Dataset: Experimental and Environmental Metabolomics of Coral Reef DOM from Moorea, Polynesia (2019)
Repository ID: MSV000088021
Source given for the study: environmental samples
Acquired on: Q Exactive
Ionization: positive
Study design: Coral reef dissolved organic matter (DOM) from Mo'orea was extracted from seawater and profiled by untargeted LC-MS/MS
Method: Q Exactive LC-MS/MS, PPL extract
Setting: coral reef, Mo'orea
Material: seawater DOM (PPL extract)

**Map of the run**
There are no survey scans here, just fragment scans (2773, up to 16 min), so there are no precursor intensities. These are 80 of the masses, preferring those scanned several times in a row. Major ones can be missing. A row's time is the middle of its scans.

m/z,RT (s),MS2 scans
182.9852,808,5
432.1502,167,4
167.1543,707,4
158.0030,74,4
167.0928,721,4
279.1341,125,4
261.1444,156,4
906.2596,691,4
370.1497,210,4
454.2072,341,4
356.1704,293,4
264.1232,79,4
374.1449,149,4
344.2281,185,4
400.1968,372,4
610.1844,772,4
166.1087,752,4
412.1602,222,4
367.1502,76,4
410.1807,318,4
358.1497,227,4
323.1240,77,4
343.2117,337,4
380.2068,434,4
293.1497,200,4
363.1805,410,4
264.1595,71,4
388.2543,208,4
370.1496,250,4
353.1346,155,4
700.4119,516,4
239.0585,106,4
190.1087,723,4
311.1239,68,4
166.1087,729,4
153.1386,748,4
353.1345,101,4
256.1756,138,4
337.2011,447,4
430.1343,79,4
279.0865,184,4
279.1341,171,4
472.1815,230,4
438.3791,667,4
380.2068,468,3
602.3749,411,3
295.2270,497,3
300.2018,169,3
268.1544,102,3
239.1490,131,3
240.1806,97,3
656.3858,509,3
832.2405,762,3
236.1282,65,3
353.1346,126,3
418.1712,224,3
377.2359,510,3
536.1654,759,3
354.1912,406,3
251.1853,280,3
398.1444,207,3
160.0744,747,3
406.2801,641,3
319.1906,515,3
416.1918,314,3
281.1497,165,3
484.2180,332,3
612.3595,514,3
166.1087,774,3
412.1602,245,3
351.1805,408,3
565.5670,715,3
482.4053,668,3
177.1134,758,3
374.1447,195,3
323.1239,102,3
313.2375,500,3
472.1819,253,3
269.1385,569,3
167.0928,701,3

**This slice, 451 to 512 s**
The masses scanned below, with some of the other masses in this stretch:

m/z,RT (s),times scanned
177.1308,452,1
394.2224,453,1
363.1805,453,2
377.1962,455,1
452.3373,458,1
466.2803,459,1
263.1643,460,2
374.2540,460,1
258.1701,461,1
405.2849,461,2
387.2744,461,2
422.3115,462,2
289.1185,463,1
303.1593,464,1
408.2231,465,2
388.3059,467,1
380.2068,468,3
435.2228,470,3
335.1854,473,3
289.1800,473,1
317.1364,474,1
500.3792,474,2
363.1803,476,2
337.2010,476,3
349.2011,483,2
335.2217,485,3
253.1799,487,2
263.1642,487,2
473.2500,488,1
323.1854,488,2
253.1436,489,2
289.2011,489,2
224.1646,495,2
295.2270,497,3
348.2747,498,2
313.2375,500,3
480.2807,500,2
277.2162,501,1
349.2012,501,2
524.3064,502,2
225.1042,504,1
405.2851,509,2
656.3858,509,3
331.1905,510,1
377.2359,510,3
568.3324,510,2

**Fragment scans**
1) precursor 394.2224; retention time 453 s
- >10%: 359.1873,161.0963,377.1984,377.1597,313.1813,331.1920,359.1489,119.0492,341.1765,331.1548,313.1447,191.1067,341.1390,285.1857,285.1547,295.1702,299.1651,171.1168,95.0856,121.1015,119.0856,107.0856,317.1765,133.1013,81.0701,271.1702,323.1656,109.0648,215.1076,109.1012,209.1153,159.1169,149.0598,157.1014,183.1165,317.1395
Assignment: Ion C21H32NO6+, likely [M+NH4]+ of C21H28O6; structure open.
Annotated peaks:
  81.0701 C6H9+
  95.0856 C7H11+
  107.0856 C8H11+
  109.0648 C7H9O+
  109.1012 C8H13+
  119.0492 C8H7O+
  119.0856 C9H11+
  121.1015 C9H13+
  133.1013 C10H13+
  149.0598 C9H9O2+
  157.1014 C12H13+
  159.1169 C12H15+
  161.0963 C11H13O+
  171.1168 C13H15+
  183.1165 C14H15+
  191.1067 C12H15O2+
  215.1076 C14H15O2+ loss of C7H17NO4
  271.1702 C18H23O2+ loss of C3H9NO4
  285.1857 C19H25O2+ loss of C2H7NO4
  295.1702 C20H23O2+
  299.1651 C19H23O3+
  313.1447 C19H21O4+
  317.1395 C18H21O5+
  331.1548 C19H23O5+

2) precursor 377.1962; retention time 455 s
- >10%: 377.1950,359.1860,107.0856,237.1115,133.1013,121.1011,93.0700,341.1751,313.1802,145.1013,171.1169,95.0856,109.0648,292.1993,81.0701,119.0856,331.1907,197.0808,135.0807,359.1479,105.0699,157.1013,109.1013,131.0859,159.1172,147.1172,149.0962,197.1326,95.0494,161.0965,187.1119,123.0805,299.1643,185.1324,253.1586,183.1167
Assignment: Elutes with scan 1, and together they fit one molecule, C21H28O6, as [M+NH4]+ there and [M+H]+ here. That would make the ion C21H29O6+.
Annotated peaks:
  81.0701 C6H9+
  93.0700 C7H9+
  95.0494 C6H7O+
  95.0856 C7H11+
  105.0699 C8H9+
  107.0856 C8H11+
  109.0648 C7H9O+
  109.1013 C8H13+
  119.0856 C9H11+
  121.1011 C9H13+
  123.0805 C8H11O+
  131.0859 C10H11+
  133.1013 C10H13+
  135.0807 C9H11O+
  145.1013 C11H13+
  147.1172 C11H15+
  149.0962 C10H13O+
  157.1013 C12H13+
  159.1172 C12H15+
  161.0965 C11H13O+
  171.1169 C13H15+
  183.1167 C14H15+ loss of C7H14O6
  185.1324 C14H17+ loss of C7H12O6
  187.1119 C13H15O+ loss of C8H14O5
  197.0808 C10H13O4+ loss of C11H16O2
  197.1326 C15H17+ loss of C6H12O6
  237.1115 C13H17O4+ loss of C8H12O2
  253.1586 C18H21O+ loss of C3H8O5
  299.1643 C19H23O3+ loss of C2H6O3
  313.1802 C20H25O3+ loss of CH2O2 + H2O
  331.1907 C20H27O4+ loss of CH2O2
  341.1751 C21H25O4+ loss of 2 H2O
  359.1860 C21H27O5+ loss of H2O
  377.1950 C21H29O6+ (precursor)

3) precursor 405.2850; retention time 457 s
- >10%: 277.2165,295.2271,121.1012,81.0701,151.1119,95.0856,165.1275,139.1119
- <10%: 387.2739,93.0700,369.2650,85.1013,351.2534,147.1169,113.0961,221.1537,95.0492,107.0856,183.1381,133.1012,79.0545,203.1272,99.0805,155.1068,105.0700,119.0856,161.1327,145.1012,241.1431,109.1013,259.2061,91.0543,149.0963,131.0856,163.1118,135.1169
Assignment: A weak lead: MG 18:1;O3, C21H40O7, [M+H]+.
Annotated peaks:
  79.0545 C6H7+
  81.0701 C6H9+
  85.1013 C6H13+
  93.0700 C7H9+
  95.0492 C6H7O+
  95.0856 C7H11+
  99.0805 C6H11O+
  105.0700 C8H9+
  107.0856 C8H11+
  109.1013 C8H13+
  113.0961 C7H13O+
  119.0856 C9H11+
  121.1012 C9H13+
  133.1012 C10H13+
  139.1119 C9H15O+
  145.1012 C11H13+
  147.1169 C11H15+
  151.1119 C10H15O+
  155.1068 C9H15O2+
  161.1327 C12H17+
  165.1275 C11H17O+
  183.1381 C11H19O2+
  203.1272 C10H19O4+
  221.1537 C14H21O2+
  259.2061 C18H27O+
  277.2165 C18H29O2+
  295.2271 C18H31O3+
  351.2534 C21H35O4+ loss of 3 H2O
  369.2650 C21H37O5+ loss of 2 H2O
  387.2739 C21H39O6+ loss of H2O

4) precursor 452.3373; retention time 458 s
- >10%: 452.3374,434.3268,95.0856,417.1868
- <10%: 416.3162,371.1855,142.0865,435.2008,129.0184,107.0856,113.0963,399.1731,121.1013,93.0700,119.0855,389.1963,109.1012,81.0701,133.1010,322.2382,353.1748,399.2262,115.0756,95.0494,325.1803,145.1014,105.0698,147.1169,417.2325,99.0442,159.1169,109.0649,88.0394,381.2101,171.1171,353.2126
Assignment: The ion is C26H46NO5+.
Annotated peaks:
  81.0701 C6H9+
  88.0394 C3H6NO2+
  93.0700 C7H9+
  95.0494 C6H7O+
  95.0856 C7H11+
  99.0442 C5H7O2+
  105.0698 C8H9+
  107.0856 C8H11+
  109.0649 C7H9O+
  109.1012 C8H13+
  113.0963 C7H13O+
  115.0756 C6H11O2+
  119.0855 C9H11+
  121.1013 C9H13+
  129.0184 C5H5O4+
  133.1010 C10H13+
  142.0865 C7H12NO2+
  145.1014 C11H13+
  147.1169 C11H15+
  159.1169 C12H15+
  171.1171 C13H15+
  322.2382 C19H32NO3+ loss of C7H14O2
  416.3162 C26H42NO3+ loss of 2 H2O
  434.3268 C26H44NO4+ loss of H2O
  452.3374 C26H46NO5+ (precursor)

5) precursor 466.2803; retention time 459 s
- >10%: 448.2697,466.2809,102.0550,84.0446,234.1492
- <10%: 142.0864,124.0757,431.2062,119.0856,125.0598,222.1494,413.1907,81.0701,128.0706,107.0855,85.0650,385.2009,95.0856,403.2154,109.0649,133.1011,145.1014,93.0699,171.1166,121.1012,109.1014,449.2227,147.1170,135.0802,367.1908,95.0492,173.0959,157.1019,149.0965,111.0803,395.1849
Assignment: The ion is C25H40NO7+.
Annotated peaks:
  81.0701 C6H9+
  84.0446 C4H6NO+
  102.0550 C4H8NO2+
  119.0856 C9H11+
  124.0757 C7H10NO+
  125.0598 C7H9O2+
  142.0864 C7H12NO2+
  222.1494 C13H20NO2+
  234.1492 C14H20NO2+
  448.2697 C25H38NO6+ loss of H2O
  466.2809 C25H40NO7+ (precursor)

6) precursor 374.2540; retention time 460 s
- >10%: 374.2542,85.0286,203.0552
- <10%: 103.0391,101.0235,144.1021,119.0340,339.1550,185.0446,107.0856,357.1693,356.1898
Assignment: CAR 12:1;O2, C19H35NO6, [M+H]+; acylcarnitine by its class-specific fragments.
Annotated peaks:
  85.0286 C4H5O2+
  101.0235 C4H5O3+
  103.0391 C4H7O3+
  144.1021 C7H14NO2+
  203.0552 C8H11O6+ loss of C11H25N
  374.2542 C19H36NO6+ (precursor)

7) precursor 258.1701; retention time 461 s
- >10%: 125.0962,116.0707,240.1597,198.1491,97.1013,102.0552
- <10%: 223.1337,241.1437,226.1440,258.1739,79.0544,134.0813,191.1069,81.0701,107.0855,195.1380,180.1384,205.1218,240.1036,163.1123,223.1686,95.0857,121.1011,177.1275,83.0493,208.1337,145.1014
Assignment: The ion is C13H24NO4+.
Annotated peaks:
  79.0544 C6H7+ loss of C7H17NO4
  81.0701 C6H9+ loss of C7H15NO4
  97.1013 C7H13+ loss of C6H11NO4
  102.0552 C4H8NO2+ loss of C9H16O2
  107.0855 C8H11+ loss of C5H13NO4
  116.0707 C5H10NO2+ loss of C8H14O2
  125.0962 C8H13O+ loss of C5H11NO3
  134.0813 C5H12NO3+ loss of C8H12O
  191.1069 C12H15O2+
  195.1380 C12H19O2+ loss of CH5NO2
  198.1491 C11H20NO2+ loss of C2H4O2
  223.1337 C13H19O3+ loss of H2O + NH3
  226.1440 C12H20NO3+ loss of CH4O
  240.1597 C13H22NO3+ loss of H2O
  241.1437 C13H21O4+ loss of NH3

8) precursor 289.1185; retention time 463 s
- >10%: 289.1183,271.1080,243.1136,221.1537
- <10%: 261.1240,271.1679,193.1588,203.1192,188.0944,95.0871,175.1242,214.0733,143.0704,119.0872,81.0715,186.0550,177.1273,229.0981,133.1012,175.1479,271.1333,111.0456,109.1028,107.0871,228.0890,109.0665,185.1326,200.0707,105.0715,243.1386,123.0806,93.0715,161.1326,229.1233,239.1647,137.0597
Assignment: Ion C15H17N2O4+, likely [M+H]+ of C15H16N2O4; structure open.
Annotated peaks:
  123.0806 C8H11O+ loss of C7H6N2O3
  133.1012 C10H13+ loss of C5H4N2O4
  137.0597 C8H9O2+ loss of C7H8N2O2
  143.0704 C7H11O3+ loss of C8H6N2O
  161.1326 C12H17+ loss of C3N2O4
  177.1273 C12H17O+ loss of C3N2O3
  185.1326 C14H17+ loss of CN2O4
  186.0550 C11H8NO2+ loss of C4H9NO2
  188.0944 C11H12N2O+•
  200.0707 C12H10NO2+ loss of C3H7NO2
  214.0733 C12H10N2O2+•
  229.0981 C13H13N2O2+ loss of C2H4O2
  243.1136 C14H15N2O2+ loss of CH2O2
  261.1240 C14H17N2O3+ loss of CO
  271.1080 C15H15N2O3+ loss of H2O
  289.1183 C15H17N2O4+ (precursor)

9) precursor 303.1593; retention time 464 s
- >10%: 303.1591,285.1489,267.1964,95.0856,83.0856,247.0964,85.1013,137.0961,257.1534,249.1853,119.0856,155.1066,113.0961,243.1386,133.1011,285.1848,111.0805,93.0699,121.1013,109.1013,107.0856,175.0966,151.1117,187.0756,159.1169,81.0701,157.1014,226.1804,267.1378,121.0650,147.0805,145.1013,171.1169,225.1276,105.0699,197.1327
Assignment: The ion is C18H23O4+.
Annotated peaks:
  81.0701 C6H9+
  83.0856 C6H11+
  85.1013 C6H13+
  93.0699 C7H9+
  95.0856 C7H11+
  105.0699 C8H9+ loss of C10H14O4
  107.0856 C8H11+ loss of C10H12O4
  109.1013 C8H13+ loss of C10H10O4
  111.0805 C7H11O+ loss of C11H12O3
  113.0961 C7H13O+ loss of C11H10O3
  119.0856 C9H11+ loss of C9H12O4
  121.0650 C8H9O+ loss of C10H14O3
  121.1013 C9H13+ loss of C9H10O4
  133.1011 C10H13+ loss of C8H10O4
  137.0961 C9H13O+ loss of C9H10O3
  145.1013 C11H13+ loss of C7H10O4
  147.0805 C10H11O+ loss of C8H12O3
  151.1117 C10H15O+ loss of C8H8O3
  155.1066 C9H15O2+ loss of C9H8O2
  157.1014 C12H13+ loss of C6H10O4
  159.1169 C12H15+ loss of C6H8O4
  171.1169 C13H15+ loss of C5H8O4
  175.0966 C8H15O4+ loss of C10H8
  187.0756 C12H11O2+ loss of C6H12O2
  197.1327 C15H17+ loss of C3H6O4
  225.1276 C16H17O+ loss of C2H6O3
  243.1386 C16H19O2+ loss of C2H4O2
  247.0964 C14H15O4+ loss of C4H8
  257.1534 C17H21O2+ loss of CH2O2
  267.1378 C18H19O2+ loss of 2 H2O
  285.1489 C18H21O3+ loss of H2O
  303.1591 C18H23O4+ (precursor)

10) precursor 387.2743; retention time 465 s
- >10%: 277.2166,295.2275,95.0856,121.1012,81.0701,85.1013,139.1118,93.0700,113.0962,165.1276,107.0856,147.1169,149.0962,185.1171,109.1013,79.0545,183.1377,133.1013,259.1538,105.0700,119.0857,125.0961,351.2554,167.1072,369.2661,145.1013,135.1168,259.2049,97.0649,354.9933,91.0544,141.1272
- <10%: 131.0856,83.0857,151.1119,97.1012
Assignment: Appears at about the same time as scan 3, and together they fit one molecule, C21H40O7, as [M+H]+ there and [M+H-H2O]+ here. The ion is then C21H39O6+.
Annotated peaks:
  79.0545 C6H7+
  81.0701 C6H9+
  83.0857 C6H11+
  85.1013 C6H13+
  91.0544 C7H7+
  93.0700 C7H9+
  95.0856 C7H11+
  97.0649 C6H9O+
  97.1012 C7H13+
  105.0700 C8H9+
  107.0856 C8H11+
  109.1013 C8H13+
  113.0962 C7H13O+
  119.0857 C9H11+
  121.1012 C9H13+
  125.0961 C8H13O+
  131.0856 C10H11+
  133.1013 C10H13+
  135.1168 C10H15+
  139.1118 C9H15O+
  141.1272 C9H17O+
  145.1013 C11H13+
  147.1169 C11H15+
  149.0962 C10H13O+
  151.1119 C10H15O+
  165.1276 C11H17O+
  167.1072 C10H15O2+
  183.1377 C11H19O2+
  185.1171 C10H17O3+
  259.1538 C13H23O5+ loss of C8H16O
  259.2049 C18H27O+
  277.2166 C18H29O2+
  295.2275 C18H31O3+ loss of C3H8O3

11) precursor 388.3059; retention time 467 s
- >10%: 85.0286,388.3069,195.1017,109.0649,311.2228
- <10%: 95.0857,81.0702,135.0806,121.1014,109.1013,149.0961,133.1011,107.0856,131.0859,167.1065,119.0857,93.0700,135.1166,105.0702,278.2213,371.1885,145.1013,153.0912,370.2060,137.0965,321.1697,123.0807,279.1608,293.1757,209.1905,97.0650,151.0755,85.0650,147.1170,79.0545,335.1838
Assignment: acylcarnitine; CAR 14:0;O; C21H41NO5; [M+H]+. Only the carbons, unsaturation and extra oxygens of the chain are known.
Annotated peaks:
  79.0545 C6H7+
  81.0702 C6H9+
  85.0286 C4H5O2+
  85.0650 C5H9O+
  93.0700 C7H9+
  95.0857 C7H11+
  97.0650 C6H9O+
  105.0702 C8H9+
  107.0856 C8H11+
  109.0649 C7H9O+
  109.1013 C8H13+
  119.0857 C9H11+
  121.1014 C9H13+
  123.0807 C8H11O+
  131.0859 C10H11+
  133.1011 C10H13+
  135.0806 C9H11O+
  135.1166 C10H15+
  137.0965 C9H13O+
  145.1013 C11H13+
  147.1170 C11H15+
  149.0961 C10H13O+
  151.0755 C9H11O2+
  153.0912 C9H13O2+
  167.1065 C10H15O2+
  195.1017 C11H15O3+
  209.1905 C14H25O+ loss of C7H17NO4
  311.2228 C18H31O4+
  388.3069 C21H42NO5+ (precursor)

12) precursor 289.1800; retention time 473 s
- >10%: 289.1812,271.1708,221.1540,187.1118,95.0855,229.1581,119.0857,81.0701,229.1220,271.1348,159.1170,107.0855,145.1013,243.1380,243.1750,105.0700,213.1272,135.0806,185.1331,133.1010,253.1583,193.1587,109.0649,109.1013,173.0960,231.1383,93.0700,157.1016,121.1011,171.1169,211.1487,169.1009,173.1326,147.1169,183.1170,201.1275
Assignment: The ion is C18H25O3+.
Annotated peaks:
  81.0701 C6H9+
  93.0700 C7H9+ loss of C11H16O3
  95.0855 C7H11+ loss of C11H14O3
  105.0700 C8H9+ loss of C10H16O3
  107.0855 C8H11+ loss of C10H14O3
  109.0649 C7H9O+ loss of C11H16O2
  109.1013 C8H13+ loss of C10H12O3
  119.0857 C9H11+ loss of C9H14O3
  121.1011 C9H13+ loss of C9H12O3
  133.1010 C10H13+ loss of C8H12O3
  135.0806 C9H11O+ loss of C9H14O2
  145.1013 C11H13+ loss of C7H12O3
  147.1169 C11H15+ loss of C7H10O3
  157.1016 C12H13+ loss of C6H12O3
  159.1170 C12H15+ loss of C6H10O3
  169.1009 C13H13+ loss of C5H12O3
  171.1169 C13H15+ loss of C5H10O3
  173.0960 C12H13O+ loss of C6H12O2
  173.1326 C13H17+ loss of C5H8O3
  183.1170 C14H15+ loss of C4H10O3
  185.1331 C14H17+ loss of C4H8O3
  187.1118 C13H15O+ loss of C5H10O2
  193.1587 C13H21O+ loss of C5H4O2
  201.1275 C14H17O+ loss of C4H8O2
  211.1487 C16H19+ loss of C2H6O3
  213.1272 C15H17O+ loss of C3H8O2
  221.1540 C14H21O2+ loss of C4H4O
  229.1220 C15H17O2+ loss of C3H8O
  229.1581 C16H21O+ loss of C2H4O2
  231.1383 C15H19O2+ loss of C3H6O
  243.1380 C16H19O2+ loss of C2H6O
  243.1750 C17H23O+ loss of CH2O2
  253.1583 C18H21O+ loss of 2 H2O
  289.1812 C18H25O3+ (precursor)

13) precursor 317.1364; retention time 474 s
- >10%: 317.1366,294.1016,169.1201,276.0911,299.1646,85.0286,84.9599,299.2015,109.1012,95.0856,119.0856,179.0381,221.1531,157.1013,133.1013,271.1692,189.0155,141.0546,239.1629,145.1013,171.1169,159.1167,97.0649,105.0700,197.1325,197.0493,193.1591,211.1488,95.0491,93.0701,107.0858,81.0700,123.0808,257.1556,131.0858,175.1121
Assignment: Tentative composition C16H22NaO5+. This spectrum alone may not be enough to confirm it.
Annotated peaks:
  81.0700 C6H9+
  85.0286 C4H5O2+
  93.0701 C7H9+
  95.0491 C6H7O+
  95.0856 C7H11+
  97.0649 C6H9O+
  105.0700 C8H9+
  107.0858 C8H11+
  109.1012 C8H13+
  119.0856 C9H11+ loss of C7H11NaO5
  123.0808 C8H11O+ loss of C8H11NaO4
  131.0858 C10H11+ loss of C6H11NaO5
  133.1013 C10H13+ loss of C6H9NaO5
  141.0546 C7H9O3+ loss of C9H13NaO2
  145.1013 C11H13+ loss of C5H9NaO5
  157.1013 C12H13+ loss of C4H9NaO5
  159.1167 C12H15+ loss of C4H7NaO5
  169.1201 C8H18NaO2+ loss of C8H4O3
  171.1169 C13H15+ loss of C3H7NaO5
  175.1121 C12H15O+ loss of C4H7NaO4
  189.0155 C8H6NaO4+ loss of C8H16O
  193.1591 C13H21O+ loss of C3HNaO4
  197.1325 C15H17+
  221.1531 C14H21O2+ loss of C2HNaO3
  317.1366 C16H22NaO5+ (precursor)

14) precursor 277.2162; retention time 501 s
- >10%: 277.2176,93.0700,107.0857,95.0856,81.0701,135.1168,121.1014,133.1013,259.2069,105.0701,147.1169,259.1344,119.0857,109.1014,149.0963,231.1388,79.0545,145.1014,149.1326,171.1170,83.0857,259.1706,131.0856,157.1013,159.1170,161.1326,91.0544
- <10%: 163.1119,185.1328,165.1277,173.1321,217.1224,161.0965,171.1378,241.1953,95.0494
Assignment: The ion is C18H29O2+. This scan alone may not settle the call.
Annotated peaks:
  79.0545 C6H7+ loss of C12H22O2
  81.0701 C6H9+ loss of C12H20O2
  83.0857 C6H11+ loss of C12H18O2
  91.0544 C7H7+ loss of C11H22O2
  93.0700 C7H9+ loss of C11H20O2
  95.0494 C6H7O+ loss of C12H22O
  95.0856 C7H11+ loss of C11H18O2
  105.0701 C8H9+ loss of C10H20O2
  107.0857 C8H11+ loss of C10H18O2
  109.1014 C8H13+ loss of C10H16O2
  119.0857 C9H11+ loss of C9H18O2
  121.1014 C9H13+ loss of C9H16O2
  131.0856 C10H11+ loss of C8H18O2
  133.1013 C10H13+ loss of C8H16O2
  135.1168 C10H15+ loss of C8H14O2
  145.1014 C11H13+ loss of C7H16O2
  147.1169 C11H15+ loss of C7H14O2
  149.0963 C10H13O+ loss of C8H16O
  149.1326 C11H17+ loss of C7H12O2
  159.1170 C12H15+ loss of C6H14O2
  161.0965 C11H13O+ loss of C7H16O
  161.1326 C12H17+ loss of C6H12O2
  163.1119 C11H15O+ loss of C7H14O
  165.1277 C11H17O+ loss of C7H12O
  171.1378 C10H19O2+ loss of C8H10
  173.1321 C13H17+ loss of C5H12O2
  241.1953 C18H25+ loss of 2 H2O
  277.2176 C18H29O2+ (precursor)

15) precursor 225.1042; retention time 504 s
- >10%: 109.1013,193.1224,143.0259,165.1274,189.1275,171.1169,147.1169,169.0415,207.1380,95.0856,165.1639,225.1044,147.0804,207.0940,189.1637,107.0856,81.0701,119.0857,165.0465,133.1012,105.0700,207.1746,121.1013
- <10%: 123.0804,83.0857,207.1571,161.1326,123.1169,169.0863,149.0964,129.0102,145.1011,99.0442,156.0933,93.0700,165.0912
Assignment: Ion C13H18ClO+, likely [M+H]+ of C13H17ClO; structure open.
Annotated peaks:
  81.0701 C6H9+ loss of C7H9ClO
  83.0857 C6H11+ loss of C7H7ClO
  93.0700 C7H9+ loss of C6H9ClO
  95.0856 C7H11+ loss of C6H7ClO
  105.0700 C8H9+ loss of C5H9ClO
  107.0856 C8H11+ loss of C5H7ClO
  109.1013 C8H13+ loss of C5H5ClO
  119.0857 C9H11+ loss of C4H7ClO
  121.1013 C9H13+ loss of C4H5ClO
  123.0804 C8H11O+ loss of C5H7Cl
  123.1169 C9H15+ loss of C4H3ClO
  129.0102 C6H6ClO+ loss of C7H12
  133.1012 C10H13+ loss of C3H5ClO
  143.0259 C7H8ClO+ loss of C6H10
  145.1011 C11H13+ loss of C2H5ClO
  147.0804 C10H11O+ loss of C3H7Cl
  147.1169 C11H15+ loss of C2H3ClO
  149.0964 C10H13O+ loss of C3H5Cl
  161.1326 C12H17+ loss of CHClO
  165.0465 C10H10Cl+ loss of C3H8O
  165.1274 C11H17O+ loss of C2HCl
  169.0415 C9H10ClO+ loss of C4H8
  171.1169 C13H15+
  189.1275 C13H17O+ loss of HCl
  207.0940 C13H16Cl+ loss of H2O
  225.1044 C13H18ClO+ (precursor)

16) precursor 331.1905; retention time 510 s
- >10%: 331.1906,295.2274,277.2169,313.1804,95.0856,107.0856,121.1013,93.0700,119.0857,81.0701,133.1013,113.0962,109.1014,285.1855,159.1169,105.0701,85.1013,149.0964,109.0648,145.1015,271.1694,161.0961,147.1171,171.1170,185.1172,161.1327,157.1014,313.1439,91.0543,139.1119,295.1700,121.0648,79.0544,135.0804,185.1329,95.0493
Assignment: The ion is C20H27O4+.
Annotated peaks:
  79.0544 C6H7+
  81.0701 C6H9+
  85.1013 C6H13+
  91.0543 C7H7+
  93.0700 C7H9+
  95.0493 C6H7O+
  95.0856 C7H11+
  105.0701 C8H9+
  107.0856 C8H11+
  109.0648 C7H9O+
  109.1014 C8H13+
  113.0962 C7H13O+
  119.0857 C9H11+
  121.0648 C8H9O+
  121.1013 C9H13+
  133.1013 C10H13+ loss of C10H14O4
  135.0804 C9H11O+ loss of C11H16O3
  139.1119 C9H15O+ loss of C11H12O3
  145.1015 C11H13+ loss of C9H14O4
  147.1171 C11H15+ loss of C9H12O4
  149.0964 C10H13O+ loss of C10H14O3
  157.1014 C12H13+ loss of C8H14O4
  159.1169 C12H15+ loss of C8H12O4
  161.0961 C11H13O+ loss of C9H14O3
  161.1327 C12H17+ loss of C8H10O4
  171.1170 C13H15+ loss of C7H12O4
  185.1172 C10H17O3+ loss of C10H10O
  185.1329 C14H17+ loss of C6H10O4
  271.1694 C18H23O2+ loss of C2H4O2
  285.1855 C19H25O2+ loss of CH2O2
  295.1700 C20H23O2+ loss of 2 H2O
  313.1804 C20H25O3+ loss of H2O
  331.1906 C20H27O4+ (precursor)

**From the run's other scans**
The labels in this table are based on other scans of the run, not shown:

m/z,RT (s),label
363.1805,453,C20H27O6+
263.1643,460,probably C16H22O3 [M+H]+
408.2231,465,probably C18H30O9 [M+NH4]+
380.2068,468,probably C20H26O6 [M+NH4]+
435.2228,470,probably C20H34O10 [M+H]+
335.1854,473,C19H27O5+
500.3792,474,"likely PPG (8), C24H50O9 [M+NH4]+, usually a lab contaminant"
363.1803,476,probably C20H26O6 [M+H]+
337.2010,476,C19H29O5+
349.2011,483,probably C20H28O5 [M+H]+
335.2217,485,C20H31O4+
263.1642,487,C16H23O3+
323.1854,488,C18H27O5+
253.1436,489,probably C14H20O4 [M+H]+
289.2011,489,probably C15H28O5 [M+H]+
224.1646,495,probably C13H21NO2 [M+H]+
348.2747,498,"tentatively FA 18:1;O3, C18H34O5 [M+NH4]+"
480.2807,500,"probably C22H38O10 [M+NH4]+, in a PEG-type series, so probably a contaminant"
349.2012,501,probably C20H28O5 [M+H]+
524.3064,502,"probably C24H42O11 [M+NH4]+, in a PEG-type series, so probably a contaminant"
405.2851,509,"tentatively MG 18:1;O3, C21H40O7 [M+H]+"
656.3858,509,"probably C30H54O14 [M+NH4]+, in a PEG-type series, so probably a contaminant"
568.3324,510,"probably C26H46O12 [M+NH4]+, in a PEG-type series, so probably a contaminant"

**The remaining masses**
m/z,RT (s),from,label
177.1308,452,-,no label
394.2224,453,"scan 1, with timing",probably [M+NH4]+ of the molecule that gives 377.1962 (C21H28O6)
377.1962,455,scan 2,probably C21H28O6 [M+H]+
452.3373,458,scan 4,C26H46NO5+
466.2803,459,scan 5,C25H40NO7+
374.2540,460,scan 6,"CAR 12:1;O2, C19H35NO6 [M+H]+"
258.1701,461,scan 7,C13H24NO4+
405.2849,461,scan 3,"tentatively MG 18:1;O3, C21H40O7 [M+H]+"
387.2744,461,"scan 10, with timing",probably [M+H-H2O]+ of the molecule that gives 405.2849 (tentatively MG 18:1;O3)
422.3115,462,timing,probably [M+NH4]+ of the molecule that gives 405.2849 (tentatively MG 18:1;O3)
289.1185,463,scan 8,probably C15H16N2O4 [M+H]+
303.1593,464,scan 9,C18H23O4+
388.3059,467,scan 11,"CAR 14:0;O, C21H41NO5 [M+H]+"
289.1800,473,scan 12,C18H25O3+
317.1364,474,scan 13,tentatively C16H22NaO5+
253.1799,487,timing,probably [M+H-2H2O]+ of the molecule that gives 289.2011 (C15H28O5)
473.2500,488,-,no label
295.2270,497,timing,probably [M+H-2H2O]+ of the molecule that gives 348.2747 (tentatively FA 18:1;O3)
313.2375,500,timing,probably [M+H-H2O]+ of the molecule that gives 348.2747 (tentatively FA 18:1;O3)
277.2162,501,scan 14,probably C18H29O2+
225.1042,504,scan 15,probably C13H17ClO [M+H]+
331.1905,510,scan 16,C20H27O4+
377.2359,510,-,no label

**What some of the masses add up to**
- At 455 s, 2 masses probably come from one molecule, C21H28O6: 377.1962 [M+H]+ and 394.2224 [M+NH4]+.
- At 461 s, 3 masses probably come from one molecule, tentatively MG 18:1;O3 (C21H40O7): 405.2849 [M+H]+, 422.3115 [M+NH4]+ and 387.2744 [M+H-H2O]+.
- At 489 s, 2 masses probably come from one molecule, C15H28O5: 289.2011 [M+H]+ and 253.1799 [M+H-2H2O]+.
- At 498 s, 3 masses probably come from one molecule, tentatively FA 18:1;O3 (C18H34O5): 348.2747 [M+NH4]+, 313.2375 [M+H-H2O]+ and 295.2270 [M+H-2H2O]+.